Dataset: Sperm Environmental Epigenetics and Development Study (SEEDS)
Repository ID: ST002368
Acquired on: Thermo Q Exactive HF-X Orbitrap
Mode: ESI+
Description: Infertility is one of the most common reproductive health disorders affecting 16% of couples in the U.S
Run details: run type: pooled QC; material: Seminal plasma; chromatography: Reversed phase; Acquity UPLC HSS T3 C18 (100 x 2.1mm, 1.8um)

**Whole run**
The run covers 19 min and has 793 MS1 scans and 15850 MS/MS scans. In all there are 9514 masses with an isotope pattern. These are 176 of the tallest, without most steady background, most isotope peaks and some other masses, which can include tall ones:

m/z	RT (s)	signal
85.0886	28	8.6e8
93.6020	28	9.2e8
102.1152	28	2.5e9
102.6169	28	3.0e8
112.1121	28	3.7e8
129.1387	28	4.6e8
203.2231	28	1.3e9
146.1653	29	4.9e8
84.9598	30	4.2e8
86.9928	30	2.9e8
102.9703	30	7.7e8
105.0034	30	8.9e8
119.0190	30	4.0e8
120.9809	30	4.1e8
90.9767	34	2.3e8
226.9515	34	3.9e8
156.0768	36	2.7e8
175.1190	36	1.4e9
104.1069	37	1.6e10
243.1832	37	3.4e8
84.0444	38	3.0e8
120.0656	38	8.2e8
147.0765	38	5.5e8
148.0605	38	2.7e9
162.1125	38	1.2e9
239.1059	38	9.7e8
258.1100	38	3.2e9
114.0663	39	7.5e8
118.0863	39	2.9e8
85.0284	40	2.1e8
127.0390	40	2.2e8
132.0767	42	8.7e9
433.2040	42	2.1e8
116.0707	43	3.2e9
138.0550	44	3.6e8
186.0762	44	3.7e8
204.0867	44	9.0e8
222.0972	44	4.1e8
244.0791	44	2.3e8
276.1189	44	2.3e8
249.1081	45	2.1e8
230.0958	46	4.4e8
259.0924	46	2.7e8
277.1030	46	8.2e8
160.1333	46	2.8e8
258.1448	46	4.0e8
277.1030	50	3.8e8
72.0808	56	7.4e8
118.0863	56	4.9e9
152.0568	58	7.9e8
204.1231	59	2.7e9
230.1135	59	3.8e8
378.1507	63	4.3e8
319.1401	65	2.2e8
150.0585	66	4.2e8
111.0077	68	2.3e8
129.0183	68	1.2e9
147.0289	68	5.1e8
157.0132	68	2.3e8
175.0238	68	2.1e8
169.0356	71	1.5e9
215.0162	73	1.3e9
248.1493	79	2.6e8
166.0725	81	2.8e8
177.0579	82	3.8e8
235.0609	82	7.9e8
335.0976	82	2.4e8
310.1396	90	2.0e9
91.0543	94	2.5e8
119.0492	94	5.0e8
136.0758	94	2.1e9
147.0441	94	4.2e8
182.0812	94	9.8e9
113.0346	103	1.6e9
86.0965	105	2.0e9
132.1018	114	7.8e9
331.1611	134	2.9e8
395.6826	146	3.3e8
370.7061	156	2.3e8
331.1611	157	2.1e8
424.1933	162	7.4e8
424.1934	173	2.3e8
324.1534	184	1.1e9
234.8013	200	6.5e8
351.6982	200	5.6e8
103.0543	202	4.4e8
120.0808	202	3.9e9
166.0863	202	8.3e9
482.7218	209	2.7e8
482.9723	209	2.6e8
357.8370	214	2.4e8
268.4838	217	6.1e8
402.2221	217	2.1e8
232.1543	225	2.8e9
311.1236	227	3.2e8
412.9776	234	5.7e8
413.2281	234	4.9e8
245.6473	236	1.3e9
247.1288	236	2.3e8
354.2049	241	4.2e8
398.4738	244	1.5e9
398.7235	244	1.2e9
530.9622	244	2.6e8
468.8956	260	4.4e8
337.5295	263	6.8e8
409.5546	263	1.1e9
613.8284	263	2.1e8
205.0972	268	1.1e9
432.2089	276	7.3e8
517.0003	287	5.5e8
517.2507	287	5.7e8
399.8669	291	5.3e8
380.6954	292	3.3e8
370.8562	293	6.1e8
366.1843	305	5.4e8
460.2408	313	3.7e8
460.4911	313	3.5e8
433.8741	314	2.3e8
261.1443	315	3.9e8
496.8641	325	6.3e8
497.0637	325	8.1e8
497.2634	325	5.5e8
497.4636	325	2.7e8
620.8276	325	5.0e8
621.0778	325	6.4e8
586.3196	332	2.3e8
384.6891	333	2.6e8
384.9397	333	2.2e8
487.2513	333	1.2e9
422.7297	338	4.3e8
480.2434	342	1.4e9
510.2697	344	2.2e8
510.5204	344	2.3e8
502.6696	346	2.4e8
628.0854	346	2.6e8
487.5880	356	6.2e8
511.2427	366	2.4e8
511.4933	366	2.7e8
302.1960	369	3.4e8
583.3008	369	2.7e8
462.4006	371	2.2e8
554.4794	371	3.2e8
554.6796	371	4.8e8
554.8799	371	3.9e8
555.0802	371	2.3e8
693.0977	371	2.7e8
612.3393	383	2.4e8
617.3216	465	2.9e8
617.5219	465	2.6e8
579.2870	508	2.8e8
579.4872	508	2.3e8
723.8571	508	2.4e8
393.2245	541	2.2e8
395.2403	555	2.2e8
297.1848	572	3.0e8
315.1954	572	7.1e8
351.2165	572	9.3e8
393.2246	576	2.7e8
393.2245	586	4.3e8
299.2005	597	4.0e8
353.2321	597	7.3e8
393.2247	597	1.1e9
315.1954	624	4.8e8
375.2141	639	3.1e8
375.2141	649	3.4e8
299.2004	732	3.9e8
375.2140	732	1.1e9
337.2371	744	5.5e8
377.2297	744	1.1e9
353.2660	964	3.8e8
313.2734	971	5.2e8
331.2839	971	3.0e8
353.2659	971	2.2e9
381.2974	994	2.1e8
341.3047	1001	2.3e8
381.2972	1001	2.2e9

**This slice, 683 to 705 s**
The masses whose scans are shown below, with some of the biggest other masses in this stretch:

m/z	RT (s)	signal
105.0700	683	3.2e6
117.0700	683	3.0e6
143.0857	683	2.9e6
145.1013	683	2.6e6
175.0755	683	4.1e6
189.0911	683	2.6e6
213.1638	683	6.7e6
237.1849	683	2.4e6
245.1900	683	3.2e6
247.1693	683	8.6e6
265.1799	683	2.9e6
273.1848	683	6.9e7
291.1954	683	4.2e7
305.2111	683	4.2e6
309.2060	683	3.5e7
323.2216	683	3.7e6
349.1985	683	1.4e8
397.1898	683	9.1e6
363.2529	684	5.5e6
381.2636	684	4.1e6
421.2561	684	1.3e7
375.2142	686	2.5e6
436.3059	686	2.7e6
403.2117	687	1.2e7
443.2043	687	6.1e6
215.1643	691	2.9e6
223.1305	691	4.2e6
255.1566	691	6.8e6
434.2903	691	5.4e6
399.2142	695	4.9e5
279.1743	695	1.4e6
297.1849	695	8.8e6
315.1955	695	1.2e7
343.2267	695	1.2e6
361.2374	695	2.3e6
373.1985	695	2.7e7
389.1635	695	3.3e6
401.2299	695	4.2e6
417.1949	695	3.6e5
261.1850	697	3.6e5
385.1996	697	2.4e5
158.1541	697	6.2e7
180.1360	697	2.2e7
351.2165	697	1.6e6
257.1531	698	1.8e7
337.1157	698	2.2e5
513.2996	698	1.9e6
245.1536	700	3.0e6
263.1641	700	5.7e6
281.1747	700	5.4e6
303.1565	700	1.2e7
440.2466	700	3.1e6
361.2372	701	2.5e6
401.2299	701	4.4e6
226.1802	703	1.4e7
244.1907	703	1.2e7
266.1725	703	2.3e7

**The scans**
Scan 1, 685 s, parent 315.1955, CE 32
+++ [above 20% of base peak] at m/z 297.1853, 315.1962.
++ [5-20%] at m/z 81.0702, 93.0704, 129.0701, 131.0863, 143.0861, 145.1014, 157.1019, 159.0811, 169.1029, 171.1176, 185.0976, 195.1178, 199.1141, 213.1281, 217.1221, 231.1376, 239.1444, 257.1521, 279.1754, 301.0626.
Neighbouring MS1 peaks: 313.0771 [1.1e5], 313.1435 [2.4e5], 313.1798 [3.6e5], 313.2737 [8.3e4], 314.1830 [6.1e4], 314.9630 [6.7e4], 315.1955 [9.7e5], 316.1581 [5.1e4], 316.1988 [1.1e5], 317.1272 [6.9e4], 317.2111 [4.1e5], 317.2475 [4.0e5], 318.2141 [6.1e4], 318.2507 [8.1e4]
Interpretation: Composition C20H27O3+; not identified further.
Peak assignments:
- 81.0702: C6H9+
- 93.0704: C7H9+
- 129.0701: C10H9+ (loss of C10H18O3)
- 131.0863: C10H11+ (loss of C10H16O3)
- 143.0861: C11H11+ (loss of C9H16O3)
- 145.1014: C11H13+ (loss of C9H14O3)
- 157.1019: C12H13+ (loss of C8H14O3)
- 159.0811: C11H11O+ (loss of C9H16O2)
- 171.1176: C13H15+ (loss of C7H12O3)
- 195.1178: C15H15+ (loss of C5H12O3)
- 213.1281: C15H17O+ (loss of C5H10O2)
- 217.1221: C14H17O2+ (loss of C6H10O)
- 231.1376: C15H19O2+ (loss of C5H8O)
- 279.1754: C20H23O+ (loss of 2 H2O)
- 297.1853: C20H25O2+ (loss of H2O)
- 315.1962: C20H27O3+ precursor
Chance of each structure for C20H28O4 [M+H-H2O]+:
- PGB3 (LMFA03010141), CCC=CCC(O)C=CC1=C(CC=CCCCC(=O)O)C(=O)CC1, p=0.15
- other, p=0.85

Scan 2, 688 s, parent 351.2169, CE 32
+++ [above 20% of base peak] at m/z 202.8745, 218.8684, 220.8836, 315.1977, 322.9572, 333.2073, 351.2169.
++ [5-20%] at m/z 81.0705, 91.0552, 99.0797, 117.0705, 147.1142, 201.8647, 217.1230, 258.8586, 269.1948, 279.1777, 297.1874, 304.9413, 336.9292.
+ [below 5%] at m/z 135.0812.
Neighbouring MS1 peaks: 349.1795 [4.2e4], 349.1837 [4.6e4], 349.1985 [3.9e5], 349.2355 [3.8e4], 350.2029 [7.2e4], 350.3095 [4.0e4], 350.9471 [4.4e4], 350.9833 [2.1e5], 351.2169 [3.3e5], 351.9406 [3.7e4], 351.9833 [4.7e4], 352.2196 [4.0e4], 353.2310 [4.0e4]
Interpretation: Best ion formula, uncertain: C20H31O5+.

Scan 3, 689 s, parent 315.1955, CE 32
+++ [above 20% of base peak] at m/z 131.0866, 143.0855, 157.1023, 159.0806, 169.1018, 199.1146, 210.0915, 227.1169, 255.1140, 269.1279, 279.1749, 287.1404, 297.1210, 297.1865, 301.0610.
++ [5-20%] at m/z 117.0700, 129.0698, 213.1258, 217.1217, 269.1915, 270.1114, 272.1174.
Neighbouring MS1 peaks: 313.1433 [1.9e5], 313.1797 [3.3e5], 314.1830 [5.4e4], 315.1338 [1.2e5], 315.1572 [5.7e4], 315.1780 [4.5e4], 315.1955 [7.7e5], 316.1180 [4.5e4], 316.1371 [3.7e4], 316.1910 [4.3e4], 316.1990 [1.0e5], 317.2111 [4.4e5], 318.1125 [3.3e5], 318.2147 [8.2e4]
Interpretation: Mass differences fit 2 H2O to 279.1749. Fragments with one fitting formula: 169.1018 C13H13+, 143.0855 C11H11+, 129.0698 C10H9+, 117.0700 C9H9+. Formula: undetermined. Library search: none.

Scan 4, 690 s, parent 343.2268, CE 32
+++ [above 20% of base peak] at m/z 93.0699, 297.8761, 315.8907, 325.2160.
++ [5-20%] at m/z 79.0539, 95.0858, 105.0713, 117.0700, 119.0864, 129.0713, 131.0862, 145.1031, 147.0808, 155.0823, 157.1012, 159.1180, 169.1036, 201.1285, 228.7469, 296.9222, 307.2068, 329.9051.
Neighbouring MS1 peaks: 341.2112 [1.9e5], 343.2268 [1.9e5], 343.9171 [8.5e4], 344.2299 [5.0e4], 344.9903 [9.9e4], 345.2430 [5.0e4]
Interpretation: Composition C22H31O3+; not identified further. A better scan would help confirm this.
Peak assignments:
- 79.0539: C6H7+
- 93.0699: C7H9+
- 95.0858: C7H11+
- 117.0700: C9H9+
- 119.0864: C9H11+
- 131.0862: C10H11+
- 147.0808: C10H11O+ (loss of C12H20O2)
- 157.1012: C12H13+ (loss of C10H18O3)
- 201.1285: C14H17O+ (loss of C8H14O2)
- 307.2068: C22H27O+ (loss of 2 H2O)
- 325.2160: C22H29O2+ (loss of H2O)

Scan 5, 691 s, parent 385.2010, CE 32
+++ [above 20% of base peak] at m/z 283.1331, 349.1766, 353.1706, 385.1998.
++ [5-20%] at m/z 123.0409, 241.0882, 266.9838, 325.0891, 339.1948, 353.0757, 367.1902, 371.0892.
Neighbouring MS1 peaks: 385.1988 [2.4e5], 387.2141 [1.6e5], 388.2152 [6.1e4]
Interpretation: Composition C23H29O5+; not identified further. A better scan would help confirm this.

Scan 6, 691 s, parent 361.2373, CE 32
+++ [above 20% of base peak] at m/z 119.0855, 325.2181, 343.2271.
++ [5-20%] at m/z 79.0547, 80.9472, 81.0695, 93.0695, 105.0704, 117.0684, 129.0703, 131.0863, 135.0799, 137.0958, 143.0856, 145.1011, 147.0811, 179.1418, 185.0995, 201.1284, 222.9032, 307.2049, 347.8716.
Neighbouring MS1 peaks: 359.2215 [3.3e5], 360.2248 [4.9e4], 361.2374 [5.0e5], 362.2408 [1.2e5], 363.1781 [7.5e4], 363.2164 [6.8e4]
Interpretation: Composition C22H33O4+; not identified further.
Peak assignments:
- 79.0547: C6H7+
- 81.0695: C6H9+
- 93.0695: C7H9+
- 105.0704: C8H9+
- 119.0855: C9H11+
- 129.0703: C10H9+
- 131.0863: C10H11+
- 135.0799: C9H11O+
- 137.0958: C9H13O+
- 143.0856: C11H11+
- 145.1011: C11H13+
- 147.0811: C10H11O+
- 201.1284: C14H17O+ (loss of C8H16O3)
- 307.2049: C22H27O+ (loss of 3 H2O)
- 343.2271: C22H31O3+ (loss of H2O)

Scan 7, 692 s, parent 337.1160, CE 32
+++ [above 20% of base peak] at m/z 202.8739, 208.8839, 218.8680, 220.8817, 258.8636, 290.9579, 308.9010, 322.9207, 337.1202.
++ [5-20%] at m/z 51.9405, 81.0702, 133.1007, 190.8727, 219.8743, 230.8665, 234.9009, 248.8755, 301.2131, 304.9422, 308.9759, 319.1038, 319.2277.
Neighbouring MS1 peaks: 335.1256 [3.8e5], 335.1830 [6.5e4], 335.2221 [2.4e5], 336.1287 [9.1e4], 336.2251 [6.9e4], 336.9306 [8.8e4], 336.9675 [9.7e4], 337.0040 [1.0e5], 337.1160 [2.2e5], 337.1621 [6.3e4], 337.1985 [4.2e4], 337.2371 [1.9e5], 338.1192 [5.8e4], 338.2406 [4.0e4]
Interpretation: Fragments with one fitting formula: 133.1007 C10H13+, 81.0702 C6H9+. Formula: undetermined. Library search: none. The spectrum may be mixed.

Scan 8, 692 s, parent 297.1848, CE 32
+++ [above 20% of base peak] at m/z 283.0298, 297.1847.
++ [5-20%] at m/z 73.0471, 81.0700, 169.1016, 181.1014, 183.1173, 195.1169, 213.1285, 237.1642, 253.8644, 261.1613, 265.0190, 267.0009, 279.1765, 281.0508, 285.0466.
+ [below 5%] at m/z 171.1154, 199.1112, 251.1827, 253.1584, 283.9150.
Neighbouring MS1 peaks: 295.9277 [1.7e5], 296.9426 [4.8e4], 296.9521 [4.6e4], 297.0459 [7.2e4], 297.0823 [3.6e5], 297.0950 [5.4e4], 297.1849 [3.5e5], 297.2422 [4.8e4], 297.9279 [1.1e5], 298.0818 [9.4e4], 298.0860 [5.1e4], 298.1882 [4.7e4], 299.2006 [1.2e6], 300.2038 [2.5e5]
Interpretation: Best ion formula, uncertain: C20H25O2+. A better scan would help confirm this. The spectrum may be mixed.

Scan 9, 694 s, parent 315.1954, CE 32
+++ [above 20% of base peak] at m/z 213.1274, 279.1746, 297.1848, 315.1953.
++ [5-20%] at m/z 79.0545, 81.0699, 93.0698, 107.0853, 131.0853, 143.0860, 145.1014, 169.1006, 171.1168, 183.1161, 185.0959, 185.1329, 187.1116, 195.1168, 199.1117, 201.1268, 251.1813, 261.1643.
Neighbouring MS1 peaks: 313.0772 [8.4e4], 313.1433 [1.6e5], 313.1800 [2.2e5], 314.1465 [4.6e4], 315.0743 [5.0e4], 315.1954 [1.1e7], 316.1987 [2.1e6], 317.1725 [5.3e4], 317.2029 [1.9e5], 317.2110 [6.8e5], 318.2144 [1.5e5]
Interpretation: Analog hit: prostaglandin J2 | CCCCCC(O)C=CC1=C(C=CCCCCC(=O)O)CCC1=O | [M+H-H2O]+ | delta -2.0157 | -H2. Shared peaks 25, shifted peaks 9. Ion formula C20H27O3+. Treat the relationship as a lead only.
Peak assignments:
- 79.0545: C6H7+
- 81.0699: C6H9+
- 93.0698: C7H9+
- 107.0853: C8H11+
- 131.0853: C10H11+ (loss of C10H16O3)
- 143.0860: C11H11+ (loss of C9H16O3)
- 145.1014: C11H13+ (loss of C9H14O3)
- 169.1006: C13H13+ (loss of C7H14O3)
- 171.1168: C13H15+ (loss of C7H12O3)
- 183.1161: C14H15+ (loss of C6H12O3)
- 185.0959: C13H13O+ (loss of C7H14O2)
- 187.1116: C13H15O+ (loss of C7H12O2)
- 195.1168: C15H15+ (loss of C5H12O3)
- 199.1117: C14H15O+ (loss of C6H12O2)
- 201.1268: C14H17O+ (loss of C6H10O2)
- 213.1274: C15H17O+ (loss of C5H10O2)
- 279.1746: C20H23O+ (loss of 2 H2O)
- 297.1848: C20H25O2+ (loss of H2O)
- 315.1953: C20H27O3+ precursor

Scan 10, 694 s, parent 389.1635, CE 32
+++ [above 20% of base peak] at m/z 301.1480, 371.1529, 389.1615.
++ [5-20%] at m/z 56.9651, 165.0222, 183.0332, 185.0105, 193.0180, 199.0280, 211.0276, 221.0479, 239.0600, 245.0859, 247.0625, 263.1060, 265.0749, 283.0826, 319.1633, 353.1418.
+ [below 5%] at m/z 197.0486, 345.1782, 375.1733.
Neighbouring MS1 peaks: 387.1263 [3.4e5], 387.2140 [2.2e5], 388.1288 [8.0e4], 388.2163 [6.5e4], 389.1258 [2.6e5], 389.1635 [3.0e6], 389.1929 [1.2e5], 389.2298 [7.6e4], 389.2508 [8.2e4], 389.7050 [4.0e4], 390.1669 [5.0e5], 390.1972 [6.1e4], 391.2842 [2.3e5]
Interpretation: Reads as metal adduct ion.

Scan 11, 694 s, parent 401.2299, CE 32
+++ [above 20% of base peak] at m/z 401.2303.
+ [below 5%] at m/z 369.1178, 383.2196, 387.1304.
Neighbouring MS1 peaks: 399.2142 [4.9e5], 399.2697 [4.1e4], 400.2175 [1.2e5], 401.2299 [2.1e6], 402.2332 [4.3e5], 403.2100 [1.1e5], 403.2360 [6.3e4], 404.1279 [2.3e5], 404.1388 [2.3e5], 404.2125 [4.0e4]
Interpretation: Best ion formula, uncertain: C22H34NaO5+. A better scan would help confirm this.

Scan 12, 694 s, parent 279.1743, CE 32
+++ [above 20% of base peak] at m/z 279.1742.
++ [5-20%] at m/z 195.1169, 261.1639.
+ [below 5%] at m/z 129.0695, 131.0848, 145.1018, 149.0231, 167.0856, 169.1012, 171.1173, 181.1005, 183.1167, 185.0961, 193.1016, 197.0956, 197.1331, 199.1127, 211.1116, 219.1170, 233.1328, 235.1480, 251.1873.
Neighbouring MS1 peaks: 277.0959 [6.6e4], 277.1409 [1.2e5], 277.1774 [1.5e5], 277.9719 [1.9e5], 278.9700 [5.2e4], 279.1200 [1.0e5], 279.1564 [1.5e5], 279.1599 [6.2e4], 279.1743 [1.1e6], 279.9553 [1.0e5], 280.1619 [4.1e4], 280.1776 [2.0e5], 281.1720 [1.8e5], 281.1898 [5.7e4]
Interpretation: Composition C20H23O+; not identified further.
Peak assignments:
- 129.0695: C10H9+ (loss of C10H14O)
- 131.0848: C10H11+ (loss of C10H12O)
- 145.1018: C11H13+ (loss of C9H10O)
- 167.0856: C13H11+ (loss of C7H12O)
- 169.1012: C13H13+ (loss of C7H10O)
- 171.1173: C13H15+ (loss of C7H8O)
- 181.1005: C14H13+ (loss of C6H10O)
- 183.1167: C14H15+ (loss of C6H8O)
- 185.0961: C13H13O+ (loss of C7H10)
- 193.1016: C15H13+ (loss of C5H10O)
- 195.1169: C15H15+ (loss of C5H8O)
- 197.0956: C14H13O+ (loss of C6H10)
- 197.1331: C15H17+ (loss of C5H6O)
- 199.1127: C14H15O+ (loss of C6H8)
- 211.1116: C15H15O+ (loss of C5H8)
- 219.1170: C17H15+ (loss of C3H8O)
- 233.1328: C18H17+ (loss of C2H6O)
- 235.1480: C18H19+ (loss of C2H4O)
- 261.1639: C20H21+ (loss of H2O)
- 279.1742: C20H23O+ precursor

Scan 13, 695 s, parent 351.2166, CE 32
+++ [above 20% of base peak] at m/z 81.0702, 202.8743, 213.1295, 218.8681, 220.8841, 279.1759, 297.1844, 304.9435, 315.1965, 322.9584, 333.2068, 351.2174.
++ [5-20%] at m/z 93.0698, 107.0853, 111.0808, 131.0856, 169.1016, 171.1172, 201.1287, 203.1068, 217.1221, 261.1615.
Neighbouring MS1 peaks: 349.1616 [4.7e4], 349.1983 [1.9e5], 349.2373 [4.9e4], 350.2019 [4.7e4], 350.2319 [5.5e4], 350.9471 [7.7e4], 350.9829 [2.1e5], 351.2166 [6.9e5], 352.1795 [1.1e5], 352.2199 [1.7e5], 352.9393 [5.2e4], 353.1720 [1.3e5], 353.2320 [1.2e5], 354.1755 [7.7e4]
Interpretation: C20H31O5+; most likely C20H30O5 as [M+H]+. No structure assigned.
Peak assignments:
- 81.0702: C6H9+
- 93.0698: C7H9+
- 107.0853: C8H11+
- 111.0808: C7H11O+
- 131.0856: C10H11+
- 169.1016: C13H13+
- 171.1172: C13H15+ (loss of C7H16O5)
- 203.1068: C13H15O2+ (loss of C7H16O3)
- 217.1221: C14H17O2+ (loss of C6H14O3)
- 297.1844: C20H25O2+ (loss of 3 H2O)
- 315.1965: C20H27O3+ (loss of 2 H2O)
- 333.2068: C20H29O4+ (loss of H2O)
- 351.2174: C20H31O5+ precursor
Chance of each structure for C20H30O5 [M+H]+:
- 19-hydroxy-PGB2, CC(O)CCCC(O)C=CC1=C(CC=CCCCC(=O)O)C(=O)CC1, p=0.12
- other, p=0.88

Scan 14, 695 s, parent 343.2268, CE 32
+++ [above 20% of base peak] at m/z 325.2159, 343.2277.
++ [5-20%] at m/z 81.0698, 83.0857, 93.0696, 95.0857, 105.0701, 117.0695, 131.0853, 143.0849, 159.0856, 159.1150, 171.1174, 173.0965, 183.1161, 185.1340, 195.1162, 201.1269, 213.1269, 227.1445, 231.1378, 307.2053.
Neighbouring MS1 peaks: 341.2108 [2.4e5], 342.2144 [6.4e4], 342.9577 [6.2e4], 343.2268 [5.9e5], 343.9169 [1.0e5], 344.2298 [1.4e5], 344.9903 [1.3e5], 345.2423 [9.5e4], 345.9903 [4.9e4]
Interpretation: Appears at about the same time as scan 6, which has this ion among its fragments, so it may be a piece formed before the scan. From this scan alone: Composition C22H31O3+; not identified further.
Peak assignments:
- 81.0698: C6H9+
- 83.0857: C6H11+
- 93.0696: C7H9+
- 95.0857: C7H11+
- 105.0701: C8H9+
- 117.0695: C9H9+
- 131.0853: C10H11+
- 143.0849: C11H11+
- 171.1174: C13H15+ (loss of C9H16O3)
- 173.0965: C12H13O+ (loss of C10H18O2)
- 183.1161: C14H15+ (loss of C8H16O3)
- 195.1162: C15H15+ (loss of C7H16O3)
- 201.1269: C14H17O+ (loss of C8H14O2)
- 213.1269: C15H17O+ (loss of C7H14O2)
- 231.1378: C15H19O2+ (loss of C7H12O)
- 307.2053: C22H27O+ (loss of 2 H2O)
- 325.2159: C22H29O2+ (loss of H2O)
- 343.2277: C22H31O3+ precursor

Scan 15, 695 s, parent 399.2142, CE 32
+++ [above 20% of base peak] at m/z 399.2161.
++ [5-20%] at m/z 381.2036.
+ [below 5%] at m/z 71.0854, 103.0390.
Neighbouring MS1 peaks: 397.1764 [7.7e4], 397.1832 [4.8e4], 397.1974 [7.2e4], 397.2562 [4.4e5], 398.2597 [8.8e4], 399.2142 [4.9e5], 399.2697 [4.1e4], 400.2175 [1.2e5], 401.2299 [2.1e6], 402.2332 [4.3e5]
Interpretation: Best ion formula, uncertain: C22H32NaO5+.
Peak assignments:
- 71.0854: C5H11+
- 103.0390: C4H7O3+
- 381.2036: C22H30NaO4+ (loss of H2O)
- 399.2161: C22H32NaO5+ precursor
Chance of each structure for C22H32O5 [M+Na]+:
- 4-D4t-NeuroP, CCC=CCC=CCC=CCC1C(=O)CC(O)C1C=CC(O)CCC(=O)O, p=0.07
- CCC=CCC=CCC1C(=O)CC(O)C1C=CC(O)CC=CCCC(=O)O, p=0.04
- other, p=0.89

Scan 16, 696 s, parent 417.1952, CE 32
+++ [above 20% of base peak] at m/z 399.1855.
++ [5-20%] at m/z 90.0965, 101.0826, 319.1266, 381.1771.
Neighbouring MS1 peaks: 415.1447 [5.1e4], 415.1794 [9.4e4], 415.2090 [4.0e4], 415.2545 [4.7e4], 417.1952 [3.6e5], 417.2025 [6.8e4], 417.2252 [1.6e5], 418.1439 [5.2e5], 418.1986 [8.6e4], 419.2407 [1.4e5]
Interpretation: Mass differences fit H2O to 399.1855. Fragments with one fitting formula: 101.0826 C3H9N4+. Ranked ion formulas (unconfirmed): C21H29N4O3S+, score 0.27. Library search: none.

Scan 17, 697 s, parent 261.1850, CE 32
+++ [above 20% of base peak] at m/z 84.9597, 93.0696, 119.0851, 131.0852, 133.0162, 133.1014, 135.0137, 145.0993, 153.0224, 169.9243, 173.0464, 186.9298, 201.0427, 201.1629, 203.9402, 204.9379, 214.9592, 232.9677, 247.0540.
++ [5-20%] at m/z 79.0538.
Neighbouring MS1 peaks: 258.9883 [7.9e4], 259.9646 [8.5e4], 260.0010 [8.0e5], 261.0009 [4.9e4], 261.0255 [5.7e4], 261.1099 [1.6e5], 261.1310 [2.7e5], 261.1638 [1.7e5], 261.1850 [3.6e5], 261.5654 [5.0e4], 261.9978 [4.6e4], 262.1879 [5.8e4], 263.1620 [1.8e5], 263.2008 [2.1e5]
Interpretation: Composition C17H25O2+; not identified further. A better scan would help confirm this. The spectrum may be mixed.

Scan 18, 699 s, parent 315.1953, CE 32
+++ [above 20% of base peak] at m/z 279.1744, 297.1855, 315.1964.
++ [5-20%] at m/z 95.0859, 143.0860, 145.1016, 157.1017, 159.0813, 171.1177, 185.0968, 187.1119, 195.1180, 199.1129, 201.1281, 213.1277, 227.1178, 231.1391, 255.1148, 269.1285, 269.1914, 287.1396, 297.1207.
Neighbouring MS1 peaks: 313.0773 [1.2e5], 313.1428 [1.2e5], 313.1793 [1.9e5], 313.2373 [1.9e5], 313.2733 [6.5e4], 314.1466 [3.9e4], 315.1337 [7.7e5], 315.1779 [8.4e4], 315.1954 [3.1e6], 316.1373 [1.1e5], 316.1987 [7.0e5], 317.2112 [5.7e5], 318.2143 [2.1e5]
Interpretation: Composition C20H27O3+; not identified further.
Peak assignments:
- 95.0859: C7H11+
- 143.0860: C11H11+ (loss of C9H16O3)
- 145.1016: C11H13+ (loss of C9H14O3)
- 157.1017: C12H13+ (loss of C8H14O3)
- 159.0813: C11H11O+ (loss of C9H16O2)
- 171.1177: C13H15+ (loss of C7H12O3)
- 185.0968: C13H13O+ (loss of C7H14O2)
- 187.1119: C13H15O+ (loss of C7H12O2)
- 195.1180: C15H15+ (loss of C5H12O3)
- 201.1281: C14H17O+ (loss of C6H10O2)
- 213.1277: C15H17O+ (loss of C5H10O2)
- 231.1391: C15H19O2+ (loss of C5H8O)
- 279.1744: C20H23O+ (loss of 2 H2O)
- 297.1855: C20H25O2+ (loss of H2O)
- 315.1964: C20H27O3+ precursor
Chance of each structure for C20H28O4 [M+H-H2O]+:
- PGB3 (LMFA03010141), CCC=CCC(O)C=CC1=C(CC=CCCCC(=O)O)C(=O)CC1, p=0.15
- other, p=0.85

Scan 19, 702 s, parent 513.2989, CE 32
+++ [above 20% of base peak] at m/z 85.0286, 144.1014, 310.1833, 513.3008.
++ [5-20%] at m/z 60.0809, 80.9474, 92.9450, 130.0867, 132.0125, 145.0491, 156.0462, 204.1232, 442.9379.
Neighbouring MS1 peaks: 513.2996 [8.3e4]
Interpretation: Fragments with one fitting formula: 130.0867 C6H12NO2+, 85.0286 C4H5O2+, 60.0809 C3H10N+. Formula: undetermined. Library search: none.

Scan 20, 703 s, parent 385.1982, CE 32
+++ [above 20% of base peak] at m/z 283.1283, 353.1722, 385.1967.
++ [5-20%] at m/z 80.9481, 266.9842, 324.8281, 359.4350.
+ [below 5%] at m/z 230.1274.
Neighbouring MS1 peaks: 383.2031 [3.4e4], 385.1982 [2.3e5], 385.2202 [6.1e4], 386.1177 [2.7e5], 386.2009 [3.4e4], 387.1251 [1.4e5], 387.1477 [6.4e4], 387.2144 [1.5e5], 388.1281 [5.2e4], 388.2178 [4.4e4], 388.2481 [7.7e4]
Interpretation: Best ion formula, uncertain: C21H30NaO5+. A better scan would help confirm this.
Peak assignments:
- 353.1722: C20H26NaO4+ (loss of CH4O)
- 385.1967: C21H30NaO5+ precursor

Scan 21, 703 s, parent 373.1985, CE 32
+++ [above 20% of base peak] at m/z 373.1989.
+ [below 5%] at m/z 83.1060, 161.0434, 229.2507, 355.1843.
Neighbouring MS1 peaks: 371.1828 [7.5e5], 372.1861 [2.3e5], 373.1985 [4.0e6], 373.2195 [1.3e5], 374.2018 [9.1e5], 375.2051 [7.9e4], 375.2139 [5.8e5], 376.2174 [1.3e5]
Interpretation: Best ion formula, uncertain: C20H30NaO5+.

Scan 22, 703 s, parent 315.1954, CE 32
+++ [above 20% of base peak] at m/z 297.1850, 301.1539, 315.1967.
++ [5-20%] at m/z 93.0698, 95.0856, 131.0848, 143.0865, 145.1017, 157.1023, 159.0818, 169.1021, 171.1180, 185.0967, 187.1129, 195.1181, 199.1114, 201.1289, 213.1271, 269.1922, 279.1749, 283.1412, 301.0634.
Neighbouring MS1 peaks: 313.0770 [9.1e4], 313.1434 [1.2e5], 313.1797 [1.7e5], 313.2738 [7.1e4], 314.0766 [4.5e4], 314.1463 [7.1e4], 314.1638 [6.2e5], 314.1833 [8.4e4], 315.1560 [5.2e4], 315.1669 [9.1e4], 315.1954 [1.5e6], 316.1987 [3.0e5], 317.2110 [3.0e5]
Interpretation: Composition C20H27O3+; not identified further. A better scan would help confirm this.
Peak assignments:
- 93.0698: C7H9+
- 95.0856: C7H11+
- 131.0848: C10H11+ (loss of C10H16O3)
- 143.0865: C11H11+ (loss of C9H16O3)
- 145.1017: C11H13+ (loss of C9H14O3)
- 169.1021: C13H13+ (loss of C7H14O3)
- 185.0967: C13H13O+ (loss of C7H14O2)
- 187.1129: C13H15O+ (loss of C7H12O2)
- 199.1114: C14H15O+ (loss of C6H12O2)
- 213.1271: C15H17O+ (loss of C5H10O2)
- 279.1749: C20H23O+ (loss of 2 H2O)
- 297.1850: C20H25O2+ (loss of H2O)
- 315.1967: C20H27O3+ precursor

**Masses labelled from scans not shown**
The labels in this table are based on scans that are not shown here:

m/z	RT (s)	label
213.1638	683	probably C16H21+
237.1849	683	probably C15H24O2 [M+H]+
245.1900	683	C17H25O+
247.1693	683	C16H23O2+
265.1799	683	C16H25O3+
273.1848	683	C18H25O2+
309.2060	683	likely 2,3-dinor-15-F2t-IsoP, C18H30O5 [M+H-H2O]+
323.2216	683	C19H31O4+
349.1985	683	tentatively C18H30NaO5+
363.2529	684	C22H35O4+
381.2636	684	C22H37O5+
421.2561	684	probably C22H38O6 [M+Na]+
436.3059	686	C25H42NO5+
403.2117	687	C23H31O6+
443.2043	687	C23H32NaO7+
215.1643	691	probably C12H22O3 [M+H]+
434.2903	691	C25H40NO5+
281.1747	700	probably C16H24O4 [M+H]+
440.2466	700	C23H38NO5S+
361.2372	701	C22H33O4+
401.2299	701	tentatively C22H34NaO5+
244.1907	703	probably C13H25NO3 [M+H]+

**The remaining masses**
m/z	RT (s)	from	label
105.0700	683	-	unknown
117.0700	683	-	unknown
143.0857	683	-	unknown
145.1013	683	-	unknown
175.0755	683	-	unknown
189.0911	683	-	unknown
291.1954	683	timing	probably [M+H-2H2O]+ of the molecule that gives 309.2060 (likely 2,3-dinor-15-F2t-IsoP)
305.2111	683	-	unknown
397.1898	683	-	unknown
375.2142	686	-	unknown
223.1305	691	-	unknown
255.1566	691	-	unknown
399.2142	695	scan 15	tentatively C22H32NaO5+
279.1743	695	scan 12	C20H23O+
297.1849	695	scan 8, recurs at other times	tentatively C20H25O2+ (the spectrum may be mixed) (perhaps background, or a peak's tail)
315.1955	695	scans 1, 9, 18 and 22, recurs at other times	C20H27O3+ (perhaps background, or a peak's tail)
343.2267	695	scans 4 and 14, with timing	C22H31O3+, probably an in-source fragment of the molecule that gives 361.2374 (C22H33O4+)
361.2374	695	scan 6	C22H33O4+
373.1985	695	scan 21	tentatively C20H30NaO5+
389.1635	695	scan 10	probably a metal adduct ion
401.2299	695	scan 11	tentatively C22H34NaO5+
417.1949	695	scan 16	unknown
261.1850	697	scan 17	probably C17H25O2+ (the spectrum may be mixed)
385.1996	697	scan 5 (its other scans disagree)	probably C23H29O5+
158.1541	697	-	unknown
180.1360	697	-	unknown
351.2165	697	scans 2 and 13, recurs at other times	probably C20H30O5 [M+H]+ (perhaps background, or a peak's tail)
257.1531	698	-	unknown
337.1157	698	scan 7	unknown
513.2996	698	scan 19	unknown
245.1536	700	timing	probably [M+H-2H2O]+ of the molecule that gives 281.1747 (C16H24O4)
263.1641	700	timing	probably [M+H-H2O]+ of the molecule that gives 281.1747 (C16H24O4)
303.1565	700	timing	probably [M+Na]+ of the molecule that gives 281.1747 (C16H24O4)
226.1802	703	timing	probably [M+H-H2O]+ of the molecule that gives 244.1907 (C13H25NO3)
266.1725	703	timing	probably [M+Na]+ of the molecule that gives 244.1907 (C13H25NO3)

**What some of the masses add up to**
- At 683 s, 2 masses probably come from one molecule, likely 2,3-dinor-15-F2t-IsoP (C18H30O5): 309.2060 [M+H-H2O]+ and 291.1954 [M+H-2H2O]+.
- At 700 s, 4 masses probably come from one molecule, C16H24O4: 281.1747 [M+H]+, 303.1565 [M+Na]+, 263.1641 [M+H-H2O]+ and 245.1536 [M+H-2H2O]+.
- At 703 s, 3 masses probably come from one molecule, C13H25NO3: 244.1907 [M+H]+, 266.1725 [M+Na]+ and 226.1802 [M+H-H2O]+.